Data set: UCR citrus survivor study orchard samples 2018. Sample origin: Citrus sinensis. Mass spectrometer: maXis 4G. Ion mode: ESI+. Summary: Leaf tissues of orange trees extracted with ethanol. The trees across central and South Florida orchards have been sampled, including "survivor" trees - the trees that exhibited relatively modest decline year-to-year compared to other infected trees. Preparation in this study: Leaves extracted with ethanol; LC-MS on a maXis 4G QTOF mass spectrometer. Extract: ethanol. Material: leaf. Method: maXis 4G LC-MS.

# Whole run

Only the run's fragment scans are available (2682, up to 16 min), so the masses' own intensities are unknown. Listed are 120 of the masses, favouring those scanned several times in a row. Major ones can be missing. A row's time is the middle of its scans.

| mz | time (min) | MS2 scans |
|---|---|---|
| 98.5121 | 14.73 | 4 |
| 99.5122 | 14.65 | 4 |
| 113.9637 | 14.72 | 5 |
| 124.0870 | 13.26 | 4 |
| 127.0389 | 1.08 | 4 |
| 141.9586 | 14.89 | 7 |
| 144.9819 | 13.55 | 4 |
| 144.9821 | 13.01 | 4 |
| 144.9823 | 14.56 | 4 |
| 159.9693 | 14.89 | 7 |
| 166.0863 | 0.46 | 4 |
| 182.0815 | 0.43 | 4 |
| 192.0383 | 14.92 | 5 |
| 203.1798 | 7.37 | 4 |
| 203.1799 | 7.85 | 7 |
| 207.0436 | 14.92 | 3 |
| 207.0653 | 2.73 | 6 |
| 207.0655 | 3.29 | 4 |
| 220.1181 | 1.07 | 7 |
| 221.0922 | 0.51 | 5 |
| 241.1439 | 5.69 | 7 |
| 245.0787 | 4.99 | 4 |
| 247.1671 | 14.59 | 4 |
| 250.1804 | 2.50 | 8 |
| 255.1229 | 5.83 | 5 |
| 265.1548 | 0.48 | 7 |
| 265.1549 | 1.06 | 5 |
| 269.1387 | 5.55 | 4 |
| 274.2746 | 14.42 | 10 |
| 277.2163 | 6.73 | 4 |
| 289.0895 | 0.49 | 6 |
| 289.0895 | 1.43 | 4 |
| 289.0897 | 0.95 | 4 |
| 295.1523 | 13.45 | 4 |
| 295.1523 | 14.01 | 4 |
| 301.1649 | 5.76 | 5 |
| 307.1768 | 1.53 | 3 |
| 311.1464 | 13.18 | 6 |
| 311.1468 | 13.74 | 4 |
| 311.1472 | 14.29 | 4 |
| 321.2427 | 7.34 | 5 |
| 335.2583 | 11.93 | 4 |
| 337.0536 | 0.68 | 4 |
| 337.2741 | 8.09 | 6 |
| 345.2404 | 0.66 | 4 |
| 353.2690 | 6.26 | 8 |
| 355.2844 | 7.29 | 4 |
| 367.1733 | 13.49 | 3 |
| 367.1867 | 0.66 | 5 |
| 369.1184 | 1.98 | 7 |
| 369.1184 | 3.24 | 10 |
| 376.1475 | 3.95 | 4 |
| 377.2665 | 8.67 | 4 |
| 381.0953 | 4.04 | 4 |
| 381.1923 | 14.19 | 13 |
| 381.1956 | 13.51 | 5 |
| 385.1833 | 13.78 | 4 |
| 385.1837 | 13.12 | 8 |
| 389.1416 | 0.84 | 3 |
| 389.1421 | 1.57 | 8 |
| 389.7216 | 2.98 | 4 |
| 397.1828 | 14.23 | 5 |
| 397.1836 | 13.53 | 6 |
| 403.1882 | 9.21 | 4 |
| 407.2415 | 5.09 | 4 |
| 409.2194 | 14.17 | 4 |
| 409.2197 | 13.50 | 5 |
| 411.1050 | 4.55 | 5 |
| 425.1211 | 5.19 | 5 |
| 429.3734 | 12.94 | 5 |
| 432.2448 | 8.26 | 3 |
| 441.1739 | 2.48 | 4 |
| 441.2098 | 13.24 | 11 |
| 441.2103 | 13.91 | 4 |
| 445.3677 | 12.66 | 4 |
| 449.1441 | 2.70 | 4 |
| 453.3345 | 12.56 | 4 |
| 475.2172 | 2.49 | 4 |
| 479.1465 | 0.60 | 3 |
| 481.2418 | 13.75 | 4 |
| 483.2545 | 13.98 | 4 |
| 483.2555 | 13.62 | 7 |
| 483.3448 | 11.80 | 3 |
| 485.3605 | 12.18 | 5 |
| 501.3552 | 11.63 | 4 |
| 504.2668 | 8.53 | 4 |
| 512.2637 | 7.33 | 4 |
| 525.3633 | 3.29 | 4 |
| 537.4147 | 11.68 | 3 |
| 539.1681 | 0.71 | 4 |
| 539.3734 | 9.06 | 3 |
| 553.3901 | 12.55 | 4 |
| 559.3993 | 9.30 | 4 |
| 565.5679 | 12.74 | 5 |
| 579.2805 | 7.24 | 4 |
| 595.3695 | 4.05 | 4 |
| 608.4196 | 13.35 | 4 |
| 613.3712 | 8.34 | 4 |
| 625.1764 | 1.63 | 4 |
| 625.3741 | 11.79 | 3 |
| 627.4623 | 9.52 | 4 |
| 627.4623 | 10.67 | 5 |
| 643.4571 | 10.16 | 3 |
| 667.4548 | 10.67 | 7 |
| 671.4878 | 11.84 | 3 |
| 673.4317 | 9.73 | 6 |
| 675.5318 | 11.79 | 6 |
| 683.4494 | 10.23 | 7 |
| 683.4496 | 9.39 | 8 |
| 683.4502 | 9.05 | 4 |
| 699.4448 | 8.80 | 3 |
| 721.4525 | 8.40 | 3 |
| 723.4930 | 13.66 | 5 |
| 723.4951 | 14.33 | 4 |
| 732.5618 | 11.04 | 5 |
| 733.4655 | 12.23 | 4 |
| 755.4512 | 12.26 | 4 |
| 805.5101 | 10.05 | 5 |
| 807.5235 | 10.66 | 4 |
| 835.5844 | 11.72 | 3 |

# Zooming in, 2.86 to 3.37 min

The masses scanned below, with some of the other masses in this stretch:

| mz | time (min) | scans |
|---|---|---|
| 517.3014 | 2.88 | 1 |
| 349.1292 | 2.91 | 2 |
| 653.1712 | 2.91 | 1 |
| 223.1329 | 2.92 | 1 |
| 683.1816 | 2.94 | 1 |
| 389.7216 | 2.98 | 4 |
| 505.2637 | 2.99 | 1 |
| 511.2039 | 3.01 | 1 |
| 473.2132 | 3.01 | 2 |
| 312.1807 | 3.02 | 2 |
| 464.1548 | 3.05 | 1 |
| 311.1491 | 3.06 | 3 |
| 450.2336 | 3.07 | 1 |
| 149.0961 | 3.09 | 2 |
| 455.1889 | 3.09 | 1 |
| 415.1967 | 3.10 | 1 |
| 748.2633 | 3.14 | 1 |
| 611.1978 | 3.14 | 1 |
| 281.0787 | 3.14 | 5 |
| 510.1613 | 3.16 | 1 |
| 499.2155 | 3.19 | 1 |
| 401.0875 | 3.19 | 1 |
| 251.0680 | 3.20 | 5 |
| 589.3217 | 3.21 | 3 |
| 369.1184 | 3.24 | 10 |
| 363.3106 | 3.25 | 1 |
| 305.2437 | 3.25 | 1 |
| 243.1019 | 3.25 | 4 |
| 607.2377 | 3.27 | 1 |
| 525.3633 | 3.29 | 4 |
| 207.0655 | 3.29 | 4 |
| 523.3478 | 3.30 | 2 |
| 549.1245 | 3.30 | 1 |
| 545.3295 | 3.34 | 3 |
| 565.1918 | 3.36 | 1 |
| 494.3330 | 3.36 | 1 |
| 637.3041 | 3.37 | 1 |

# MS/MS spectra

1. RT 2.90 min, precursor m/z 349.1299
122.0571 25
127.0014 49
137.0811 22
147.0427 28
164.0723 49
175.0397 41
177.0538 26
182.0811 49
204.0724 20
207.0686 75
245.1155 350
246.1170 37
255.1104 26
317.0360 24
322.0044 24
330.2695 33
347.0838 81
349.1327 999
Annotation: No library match. No confident formula. By mass alone: 137.0811 C5H13O4+.

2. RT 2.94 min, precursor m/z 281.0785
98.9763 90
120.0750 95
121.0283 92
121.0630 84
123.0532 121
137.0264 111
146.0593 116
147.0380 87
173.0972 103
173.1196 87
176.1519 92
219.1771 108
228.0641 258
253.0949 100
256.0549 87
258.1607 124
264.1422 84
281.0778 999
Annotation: Best ion formula, uncertain: C15H14NaO4+. A better scan would help confirm this.

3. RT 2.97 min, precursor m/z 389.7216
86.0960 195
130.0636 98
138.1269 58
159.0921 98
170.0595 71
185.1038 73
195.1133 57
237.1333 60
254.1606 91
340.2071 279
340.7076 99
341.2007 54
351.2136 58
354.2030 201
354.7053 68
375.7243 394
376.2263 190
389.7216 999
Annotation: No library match. No confident formula. By mass alone: 159.0921 C10H11N2+, 86.0960 C5H12N+. Commonly read as 159.0921 (tryptophan immonium), 86.0960 (leucine or isoleucine immonium), though other structures fit.

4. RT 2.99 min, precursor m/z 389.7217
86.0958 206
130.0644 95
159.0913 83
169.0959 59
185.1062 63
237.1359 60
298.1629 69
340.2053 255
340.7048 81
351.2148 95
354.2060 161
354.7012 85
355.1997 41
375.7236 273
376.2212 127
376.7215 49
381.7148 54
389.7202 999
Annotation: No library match. No confident formula. By mass alone: 159.0913 C10H11N2+, 86.0958 C5H12N+. Commonly read as 159.0913 (tryptophan immonium), 86.0958 (leucine or isoleucine immonium), though other structures fit.

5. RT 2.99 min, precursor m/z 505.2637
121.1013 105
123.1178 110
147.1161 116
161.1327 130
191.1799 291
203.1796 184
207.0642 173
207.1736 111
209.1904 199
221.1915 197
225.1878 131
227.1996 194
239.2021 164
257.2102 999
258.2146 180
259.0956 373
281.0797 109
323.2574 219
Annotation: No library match. No confident formula. By mass alone: 161.1327 C12H17+, 147.1161 C11H15+, 121.1013 C9H13+.

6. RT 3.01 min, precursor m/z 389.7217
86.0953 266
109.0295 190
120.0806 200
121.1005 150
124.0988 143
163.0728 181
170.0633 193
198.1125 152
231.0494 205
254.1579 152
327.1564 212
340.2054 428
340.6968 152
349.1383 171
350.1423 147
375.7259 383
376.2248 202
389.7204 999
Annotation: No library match. No confident formula. By mass alone: 121.1005 C9H13+, 120.0806 C8H10N+. Commonly read as 120.0806 (phenylalanine immonium), though other structures fit.

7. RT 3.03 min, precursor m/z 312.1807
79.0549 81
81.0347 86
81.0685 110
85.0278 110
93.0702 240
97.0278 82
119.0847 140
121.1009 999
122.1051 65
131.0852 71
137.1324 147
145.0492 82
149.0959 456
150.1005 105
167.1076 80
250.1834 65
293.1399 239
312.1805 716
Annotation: Best ion formula, uncertain: C16H26NO5+. Confidence 0.63.
Annotated peaks:
79.0549 C6H7+
85.0278 C4H5O2+
93.0702 C7H9+
97.0278 C5H5O2+
119.0847 C9H11+ loss of C7H15NO5
121.1009 C9H13+ loss of C7H13NO5
131.0852 C10H11+ loss of C6H15NO5
137.1324 C10H17+ loss of C6H9NO5
145.0492 C6H9O4+ loss of C10H17NO
149.0959 C10H13O+ loss of C6H13NO4
312.1805 C16H26NO5+ precursor

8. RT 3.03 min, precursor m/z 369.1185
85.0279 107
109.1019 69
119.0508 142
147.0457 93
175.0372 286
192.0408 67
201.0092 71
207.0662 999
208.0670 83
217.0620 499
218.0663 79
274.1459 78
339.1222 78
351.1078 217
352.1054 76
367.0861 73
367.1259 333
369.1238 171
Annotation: Ion formula C17H21O9+; adduct and structure open.

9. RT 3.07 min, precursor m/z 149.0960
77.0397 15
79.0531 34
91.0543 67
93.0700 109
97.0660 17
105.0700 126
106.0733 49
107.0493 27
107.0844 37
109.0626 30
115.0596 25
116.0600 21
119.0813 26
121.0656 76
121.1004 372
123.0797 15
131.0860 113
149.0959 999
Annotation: Ion formula C10H13O+; adduct and structure open. Confidence 1.00.
Annotated peaks:
91.0543 C7H7+ loss of C3H6O
93.0700 C7H9+ loss of C3H4O
105.0700 C8H9+ loss of C2H4O
107.0493 C7H7O+ loss of C3H6
121.0656 C8H9O+ loss of C2H4
121.1004 C9H13+ loss of CO
123.0797 C8H11O+ loss of C2H2
131.0860 C10H11+ loss of H2O
149.0959 C10H13O+ precursor

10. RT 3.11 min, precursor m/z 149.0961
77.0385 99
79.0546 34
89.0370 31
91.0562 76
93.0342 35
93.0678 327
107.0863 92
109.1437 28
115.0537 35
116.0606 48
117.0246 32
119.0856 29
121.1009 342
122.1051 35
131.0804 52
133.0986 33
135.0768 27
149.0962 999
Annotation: Likely formula C10H12O ([M+H]+, ion C10H13O+). Confidence 0.84.
Candidates, with the chance of each:
Anethole, CC=Cc1ccc(OC)cc1 as [M+H]+ 15%
7-ethenyl-7-methylbicyclo[3.2.0]hept-2-en-6-one, C=CC1(C)C(=O)C2CC=CC21 as [M+H]+ 4%
Wine lactone, CC1=CC2OC(=O)C(C)C2CC1 as [M+H-H2O]+ 4%
2-(4-methylphenyl)propanal, Cc1ccc(C(C)C=O)cc1 as [M+H]+ 3%
none of these 74%
Annotated peaks:
77.0385 C6H5+ loss of C4H8O
79.0546 C6H7+ loss of C4H6O
93.0342 C6H5O+ loss of C4H8
107.0863 C8H11+ loss of C2H2O
115.0537 C9H7+
119.0856 C9H11+ loss of CH2O
121.1009 C9H13+ loss of CO
149.0962 C10H13O+ precursor

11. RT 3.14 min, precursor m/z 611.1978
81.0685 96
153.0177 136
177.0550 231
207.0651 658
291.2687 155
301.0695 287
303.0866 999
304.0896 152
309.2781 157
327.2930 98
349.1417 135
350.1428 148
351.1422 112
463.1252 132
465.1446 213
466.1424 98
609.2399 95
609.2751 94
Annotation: [M+H]+ of C28H34O15; probably Hesperidin, COc1ccc(C2CC(=O)c3c(O)cc(OC4OC(COC5OC(C)C(O)C(O)C5O)C(O)C(O)C4O)cc3O2)cc1O or a near isomer. Confidence 0.89. Likely class: Flavonoids.
Candidates for C28H34O15 [M+H]+, with the chance of each:
Hesperidin, COc1ccc(C2CC(=O)c3c(O)cc(OC4OC(COC5OC(C)C(O)C(O)C5O)C(O)C(O)C4O)cc3O2)cc1O 26%
Neohesperidin, COc1ccc(C2CC(=O)c3c(O)cc(OC4OC(CO)C(O)C(O)C4OC4OC(C)C(O)C(O)C4O)cc3O2)cc1O 5%
COc1cc(O)cc(C2CC(=O)c3c(O)cc(OC4OC(CO)C(O)C(O)C4OC4OC(C)C(O)C(O)C4O)cc3O2)c1 4%
Clematin, COc1cc(C2CC(=O)c3c(O)cc(OC4OC(COC5OC(C)C(O)C(O)C5O)C(O)C(O)C4O)cc3O2)ccc1O 4%
none of these 61%
Annotated peaks:
153.0177 C7H5O4+
177.0550 C10H9O3+
207.0651 C11H11O4+
301.0695 C16H13O6+
303.0866 C16H15O6+

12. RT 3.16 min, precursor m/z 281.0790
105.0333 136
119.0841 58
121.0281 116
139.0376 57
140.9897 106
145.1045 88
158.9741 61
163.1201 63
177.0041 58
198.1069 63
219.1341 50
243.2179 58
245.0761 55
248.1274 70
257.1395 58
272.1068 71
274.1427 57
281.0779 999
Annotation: Best ion formula, uncertain: C15H14NaO4+. A better scan would help confirm this.

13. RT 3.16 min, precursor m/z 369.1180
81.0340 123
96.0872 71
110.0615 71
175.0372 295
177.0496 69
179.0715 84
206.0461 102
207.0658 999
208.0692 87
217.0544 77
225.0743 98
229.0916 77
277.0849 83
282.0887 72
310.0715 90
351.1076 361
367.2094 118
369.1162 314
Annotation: Likely formula C17H20O9 ([M+H]+, ion C17H21O9+). Confidence 0.83.
Annotated peaks:
81.0340 C5H5O+
207.0658 C11H11O4+ loss of C6H10O5
217.0544 C5H13O9+ loss of C12H8
351.1076 C17H19O8+ loss of H2O
369.1162 C17H21O9+ precursor

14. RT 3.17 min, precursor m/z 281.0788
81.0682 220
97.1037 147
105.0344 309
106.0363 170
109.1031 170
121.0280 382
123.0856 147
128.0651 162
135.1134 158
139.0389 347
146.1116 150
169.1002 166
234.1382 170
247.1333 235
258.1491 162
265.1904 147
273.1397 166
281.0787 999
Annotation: Best ion formula, uncertain: C15H14NaO4+. Much of the strong signal is not assigned to this ion.

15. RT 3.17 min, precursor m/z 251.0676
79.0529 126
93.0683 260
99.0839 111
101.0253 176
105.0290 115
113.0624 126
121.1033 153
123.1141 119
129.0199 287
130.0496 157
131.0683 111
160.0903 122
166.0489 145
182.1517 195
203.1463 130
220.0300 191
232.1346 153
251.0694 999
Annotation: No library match. No confident formula. By mass alone: 130.0496 C5H8NO3+.

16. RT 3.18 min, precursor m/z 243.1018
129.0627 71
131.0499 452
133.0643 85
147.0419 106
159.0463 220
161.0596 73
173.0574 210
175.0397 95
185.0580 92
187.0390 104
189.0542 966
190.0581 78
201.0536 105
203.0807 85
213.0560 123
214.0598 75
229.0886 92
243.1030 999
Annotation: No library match. No confident formula. Losses from the precursor: C3H6 to 201.0536, C4H8 to 187.0390.

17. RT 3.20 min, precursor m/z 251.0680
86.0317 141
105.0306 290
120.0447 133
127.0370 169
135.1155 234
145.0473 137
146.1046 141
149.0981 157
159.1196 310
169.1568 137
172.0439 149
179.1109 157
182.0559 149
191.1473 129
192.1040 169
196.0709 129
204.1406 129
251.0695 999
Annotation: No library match. No confident formula.

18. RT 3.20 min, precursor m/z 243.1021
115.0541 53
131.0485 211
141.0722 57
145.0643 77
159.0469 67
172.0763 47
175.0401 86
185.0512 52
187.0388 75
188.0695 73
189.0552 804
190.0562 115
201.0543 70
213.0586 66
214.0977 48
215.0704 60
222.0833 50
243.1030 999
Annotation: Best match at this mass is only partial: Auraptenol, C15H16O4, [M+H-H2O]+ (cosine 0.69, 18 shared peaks). Tentative formulas, best first: C15H15O3+, score 0.75. Assuming C15H15O3+: fragment formulas: 215.0704 C13H11O3+, 201.0543 C12H9O3+, 189.0552 C11H9O3+, 187.0388 C11H7O3+, 145.0643 C10H9O+, 131.0485 C9H7O+, 115.0541 C9H7+. Losses from the precursor: C5H8 to 175.0401.

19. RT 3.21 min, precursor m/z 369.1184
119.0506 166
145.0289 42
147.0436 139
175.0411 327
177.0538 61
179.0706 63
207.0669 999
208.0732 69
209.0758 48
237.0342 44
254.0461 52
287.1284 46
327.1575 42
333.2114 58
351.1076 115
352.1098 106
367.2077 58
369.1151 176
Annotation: Ion formula C17H21O9+; adduct and structure open.

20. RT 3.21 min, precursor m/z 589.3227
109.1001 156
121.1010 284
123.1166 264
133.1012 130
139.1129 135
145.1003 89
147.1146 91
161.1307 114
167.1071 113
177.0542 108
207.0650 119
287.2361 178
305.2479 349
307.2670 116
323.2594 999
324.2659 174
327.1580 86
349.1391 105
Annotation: Best ion formula, uncertain: C29H49O12+. Confidence 0.77.
Annotated peaks:
121.1010 C9H13+
123.1166 C9H15+
133.1012 C10H13+
145.1003 C11H13+
167.1071 C10H15O2+
177.0542 C10H9O3+
207.0650 C11H11O4+
287.2361 C20H31O+
305.2479 C20H33O2+

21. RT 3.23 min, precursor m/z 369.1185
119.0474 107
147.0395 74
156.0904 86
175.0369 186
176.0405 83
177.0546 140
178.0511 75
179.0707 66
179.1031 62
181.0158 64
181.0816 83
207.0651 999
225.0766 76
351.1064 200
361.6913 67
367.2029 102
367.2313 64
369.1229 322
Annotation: Likely formula C17H20O9 ([M+H]+, ion C17H21O9+). Confidence 0.83.
Annotated peaks:
177.0546 C10H9O3+ loss of C7H12O6
179.0707 C10H11O3+ loss of C7H10O6
207.0651 C11H11O4+ loss of C6H10O5
225.0766 C11H13O5+ loss of C6H8O4
351.1064 C17H19O8+ loss of H2O

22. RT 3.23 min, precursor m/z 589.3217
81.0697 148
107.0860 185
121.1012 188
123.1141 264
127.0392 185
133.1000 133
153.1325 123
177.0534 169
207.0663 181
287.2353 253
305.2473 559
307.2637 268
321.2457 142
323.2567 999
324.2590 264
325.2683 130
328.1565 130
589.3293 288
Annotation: Best ion formula, uncertain: C29H49O12+. Confidence 0.83.
Annotated peaks:
81.0697 C6H9+
107.0860 C8H11+
121.1012 C9H13+
127.0392 C6H7O3+
305.2473 C20H33O2+
307.2637 C20H35O2+
323.2567 C20H35O3+

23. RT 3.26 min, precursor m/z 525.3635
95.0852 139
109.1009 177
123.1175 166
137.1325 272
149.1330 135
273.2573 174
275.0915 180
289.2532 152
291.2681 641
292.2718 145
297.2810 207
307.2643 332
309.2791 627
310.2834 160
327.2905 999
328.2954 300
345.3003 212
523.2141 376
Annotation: Likely formula C26H52O10 ([M+H]+, ion C26H53O10+).

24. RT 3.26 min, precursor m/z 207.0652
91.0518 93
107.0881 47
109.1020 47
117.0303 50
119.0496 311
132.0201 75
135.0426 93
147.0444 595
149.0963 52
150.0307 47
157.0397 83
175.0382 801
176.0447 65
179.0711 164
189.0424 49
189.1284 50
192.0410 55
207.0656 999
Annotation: [M+H-H2O]+ of C11H12O5; best candidate, uncertain: Sinapic acid, COc1cc(C=CC(=O)O)cc(OC)c1O. A better scan would help confirm this. Confidence 0.55.
Candidates for C11H12O5 [M+H-H2O]+, with the chance of each:
Sinapic acid, COc1cc(C=CC(=O)O)cc(OC)c1O 55%
none of these 45%
Annotated peaks:
119.0496 C8H7O+ loss of C3H4O3
147.0444 C9H7O2+ loss of C2H4O2
175.0382 C10H7O3+ loss of CH4O
179.0711 C10H11O3+ loss of CO
207.0656 C11H11O4+ precursor

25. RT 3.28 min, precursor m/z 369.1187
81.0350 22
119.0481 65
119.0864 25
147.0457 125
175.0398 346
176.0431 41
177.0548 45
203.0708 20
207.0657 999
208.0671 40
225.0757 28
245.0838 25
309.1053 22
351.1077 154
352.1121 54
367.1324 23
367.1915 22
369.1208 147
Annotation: Ion formula C17H21O9+; adduct and structure open. A better scan would help confirm this. Confidence 0.97.
Annotated peaks:
119.0481 C8H7O+
175.0398 C10H7O3+ loss of C7H14O6
177.0548 C10H9O3+ loss of C7H12O6
207.0657 C11H11O4+ loss of C6H10O5
351.1077 C17H19O8+ loss of H2O
369.1208 C17H21O9+ precursor

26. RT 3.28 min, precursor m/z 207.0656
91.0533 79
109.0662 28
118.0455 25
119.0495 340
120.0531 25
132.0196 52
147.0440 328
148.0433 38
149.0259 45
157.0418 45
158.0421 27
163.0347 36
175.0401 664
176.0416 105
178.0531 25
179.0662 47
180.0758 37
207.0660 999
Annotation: Ion formula C11H11O4+; adduct and structure open. A better scan would help confirm this.

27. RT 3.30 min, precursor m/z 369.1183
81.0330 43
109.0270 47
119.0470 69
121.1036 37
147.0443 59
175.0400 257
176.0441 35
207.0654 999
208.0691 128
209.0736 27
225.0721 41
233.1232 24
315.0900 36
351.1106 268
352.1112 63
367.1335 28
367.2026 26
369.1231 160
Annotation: Likely formula C17H20O9 ([M+H]+, ion C17H21O9+). A better scan would help confirm this. Confidence 0.82.
Annotated peaks:
81.0330 C5H5O+
147.0443 C9H7O2+
207.0654 C11H11O4+ loss of C6H10O5

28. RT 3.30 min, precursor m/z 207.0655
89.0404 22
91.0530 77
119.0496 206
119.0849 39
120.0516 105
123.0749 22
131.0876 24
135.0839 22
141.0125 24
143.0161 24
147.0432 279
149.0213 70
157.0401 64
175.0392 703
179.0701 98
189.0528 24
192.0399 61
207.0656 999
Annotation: Likely Sinapic acid, COc1cc(C=CC(=O)O)cc(OC)c1O (C11H12O5, [M+H-H2O]+). Confidence 0.79. Likely class: Cinnamic acids and derivatives. A better scan would help confirm this.
Candidates for C11H12O5 [M+H-H2O]+, with the chance of each:
Sinapic acid, COc1cc(C=CC(=O)O)cc(OC)c1O 79%
none of these 21%
Annotated peaks:
119.0496 C8H7O+ loss of C3H4O3
119.0849 C9H11+ loss of C2O4
147.0432 C9H7O2+ coumaroyl acylium
175.0392 C10H7O3+ loss of CH4O
179.0701 C10H11O3+ loss of CO
207.0656 C11H11O4+ precursor

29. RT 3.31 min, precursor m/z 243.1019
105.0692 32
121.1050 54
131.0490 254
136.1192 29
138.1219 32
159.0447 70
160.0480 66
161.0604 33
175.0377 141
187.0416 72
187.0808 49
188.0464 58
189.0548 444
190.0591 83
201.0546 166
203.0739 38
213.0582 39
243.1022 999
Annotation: Ion formula C15H15O3+; adduct and structure open. A better scan would help confirm this. Confidence 0.98.
Candidates, with the chance of each:
Auraptenol, C=C(C)C(O)Cc1c(OC)ccc2ccc(=O)oc12 as [M+H-H2O]+ 16%
Micromarin F, COc1ccc2ccc(=O)oc2c1CC=C(C)CO as [M+H-H2O]+ 8%
Meranzin, COc1ccc2ccc(=O)oc2c1CC(O)C(C)(C)O as [M+H-2H2O]+ 4%
none of these 72%
Annotated peaks:
105.0692 C8H9+ loss of C7H6O3
131.0490 C9H7O+ loss of C6H8O2
159.0447 C10H7O2+ loss of C5H8O
161.0604 C10H9O2+ loss of C5H6O
188.0464 C11H8O3+•
189.0548 C11H9O3+ loss of C4H6
201.0546 C12H9O3+ loss of C3H6
243.1022 C15H15O3+ precursor

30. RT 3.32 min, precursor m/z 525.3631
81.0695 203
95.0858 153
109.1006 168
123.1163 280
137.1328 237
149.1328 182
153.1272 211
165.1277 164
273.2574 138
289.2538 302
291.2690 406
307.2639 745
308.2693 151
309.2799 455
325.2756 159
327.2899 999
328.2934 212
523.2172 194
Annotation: Likely formula C26H52O10 ([M+H]+, ion C26H53O10+). Confidence 0.76.
Annotated peaks:
81.0695 C6H9+
95.0858 C7H11+
109.1006 C8H13+
123.1163 C9H15+
137.1328 C10H17+
149.1328 C11H17+
153.1272 C10H17O+
165.1277 C11H17O+
273.2574 C20H33+
327.2899 C20H39O3+ loss of C6H14O7

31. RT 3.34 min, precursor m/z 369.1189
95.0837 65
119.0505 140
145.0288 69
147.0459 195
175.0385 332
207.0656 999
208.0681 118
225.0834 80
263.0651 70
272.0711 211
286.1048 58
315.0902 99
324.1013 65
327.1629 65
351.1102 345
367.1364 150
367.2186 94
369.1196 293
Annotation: Best ion formula, uncertain: C17H21O9+. Confidence 0.89. Likely class: Cinnamic acids and derivatives.
Annotated peaks:
145.0288 C9H5O2+
175.0385 C10H7O3+ loss of C7H14O6
207.0656 C11H11O4+ loss of C6H10O5
369.1196 C17H21O9+ precursor

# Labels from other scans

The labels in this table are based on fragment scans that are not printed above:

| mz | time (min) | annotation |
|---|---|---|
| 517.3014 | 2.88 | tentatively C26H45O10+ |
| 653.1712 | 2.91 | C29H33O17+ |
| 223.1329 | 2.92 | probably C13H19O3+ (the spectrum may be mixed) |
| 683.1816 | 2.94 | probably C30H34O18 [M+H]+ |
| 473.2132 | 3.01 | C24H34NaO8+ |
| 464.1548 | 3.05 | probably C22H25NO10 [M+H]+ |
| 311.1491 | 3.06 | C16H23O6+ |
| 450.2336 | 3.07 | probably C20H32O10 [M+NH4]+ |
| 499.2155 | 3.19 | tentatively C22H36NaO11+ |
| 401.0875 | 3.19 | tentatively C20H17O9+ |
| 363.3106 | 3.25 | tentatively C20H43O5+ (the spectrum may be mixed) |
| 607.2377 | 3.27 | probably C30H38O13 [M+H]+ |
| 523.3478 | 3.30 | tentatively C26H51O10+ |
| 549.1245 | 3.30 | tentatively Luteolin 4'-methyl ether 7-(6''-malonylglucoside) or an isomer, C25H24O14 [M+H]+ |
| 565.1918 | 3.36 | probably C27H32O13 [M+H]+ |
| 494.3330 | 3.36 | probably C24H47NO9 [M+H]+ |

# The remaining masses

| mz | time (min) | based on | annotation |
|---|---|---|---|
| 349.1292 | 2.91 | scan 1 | unlabelled |
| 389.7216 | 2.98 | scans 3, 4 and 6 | unlabelled |
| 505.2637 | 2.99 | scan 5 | unlabelled |
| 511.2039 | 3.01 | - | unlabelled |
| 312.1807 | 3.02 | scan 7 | tentatively C16H26NO5+ |
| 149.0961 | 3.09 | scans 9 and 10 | probably C10H12O [M+H]+ |
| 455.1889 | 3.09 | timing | probably [M+Na]+ of the molecule that gives 450.2336 (C20H32O10) |
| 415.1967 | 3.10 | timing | probably [M+H-H2O]+ of the molecule that gives 450.2336 (C20H32O10) |
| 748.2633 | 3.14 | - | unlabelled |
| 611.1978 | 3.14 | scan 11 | likely Hesperidin or an isomer, C28H34O15 [M+H]+ |
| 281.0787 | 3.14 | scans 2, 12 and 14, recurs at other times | tentatively C15H14NaO4+ (perhaps background, or a peak's tail) |
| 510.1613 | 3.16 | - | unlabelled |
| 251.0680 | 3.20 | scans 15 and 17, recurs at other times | unlabelled (perhaps background, or a peak's tail) |
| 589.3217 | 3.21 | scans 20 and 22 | tentatively C29H49O12+ |
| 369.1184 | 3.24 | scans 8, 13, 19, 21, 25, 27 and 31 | probably C17H20O9 [M+H]+ |
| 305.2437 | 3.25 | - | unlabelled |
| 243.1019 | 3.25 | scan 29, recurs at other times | probably C15H15O3+ (perhaps background, or a peak's tail) |
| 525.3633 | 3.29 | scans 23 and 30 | probably C26H52O10 [M+H]+ |
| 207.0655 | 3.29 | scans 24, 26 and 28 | likely Sinapic acid, C11H12O5 [M+H-H2O]+ |
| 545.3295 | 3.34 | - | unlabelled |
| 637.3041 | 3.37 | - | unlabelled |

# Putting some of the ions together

- At 3.07 min, 3 masses probably come from one molecule, C20H32O10: 450.2336 [M+NH4]+, 455.1889 [M+Na]+ and 415.1967 [M+H-H2O]+.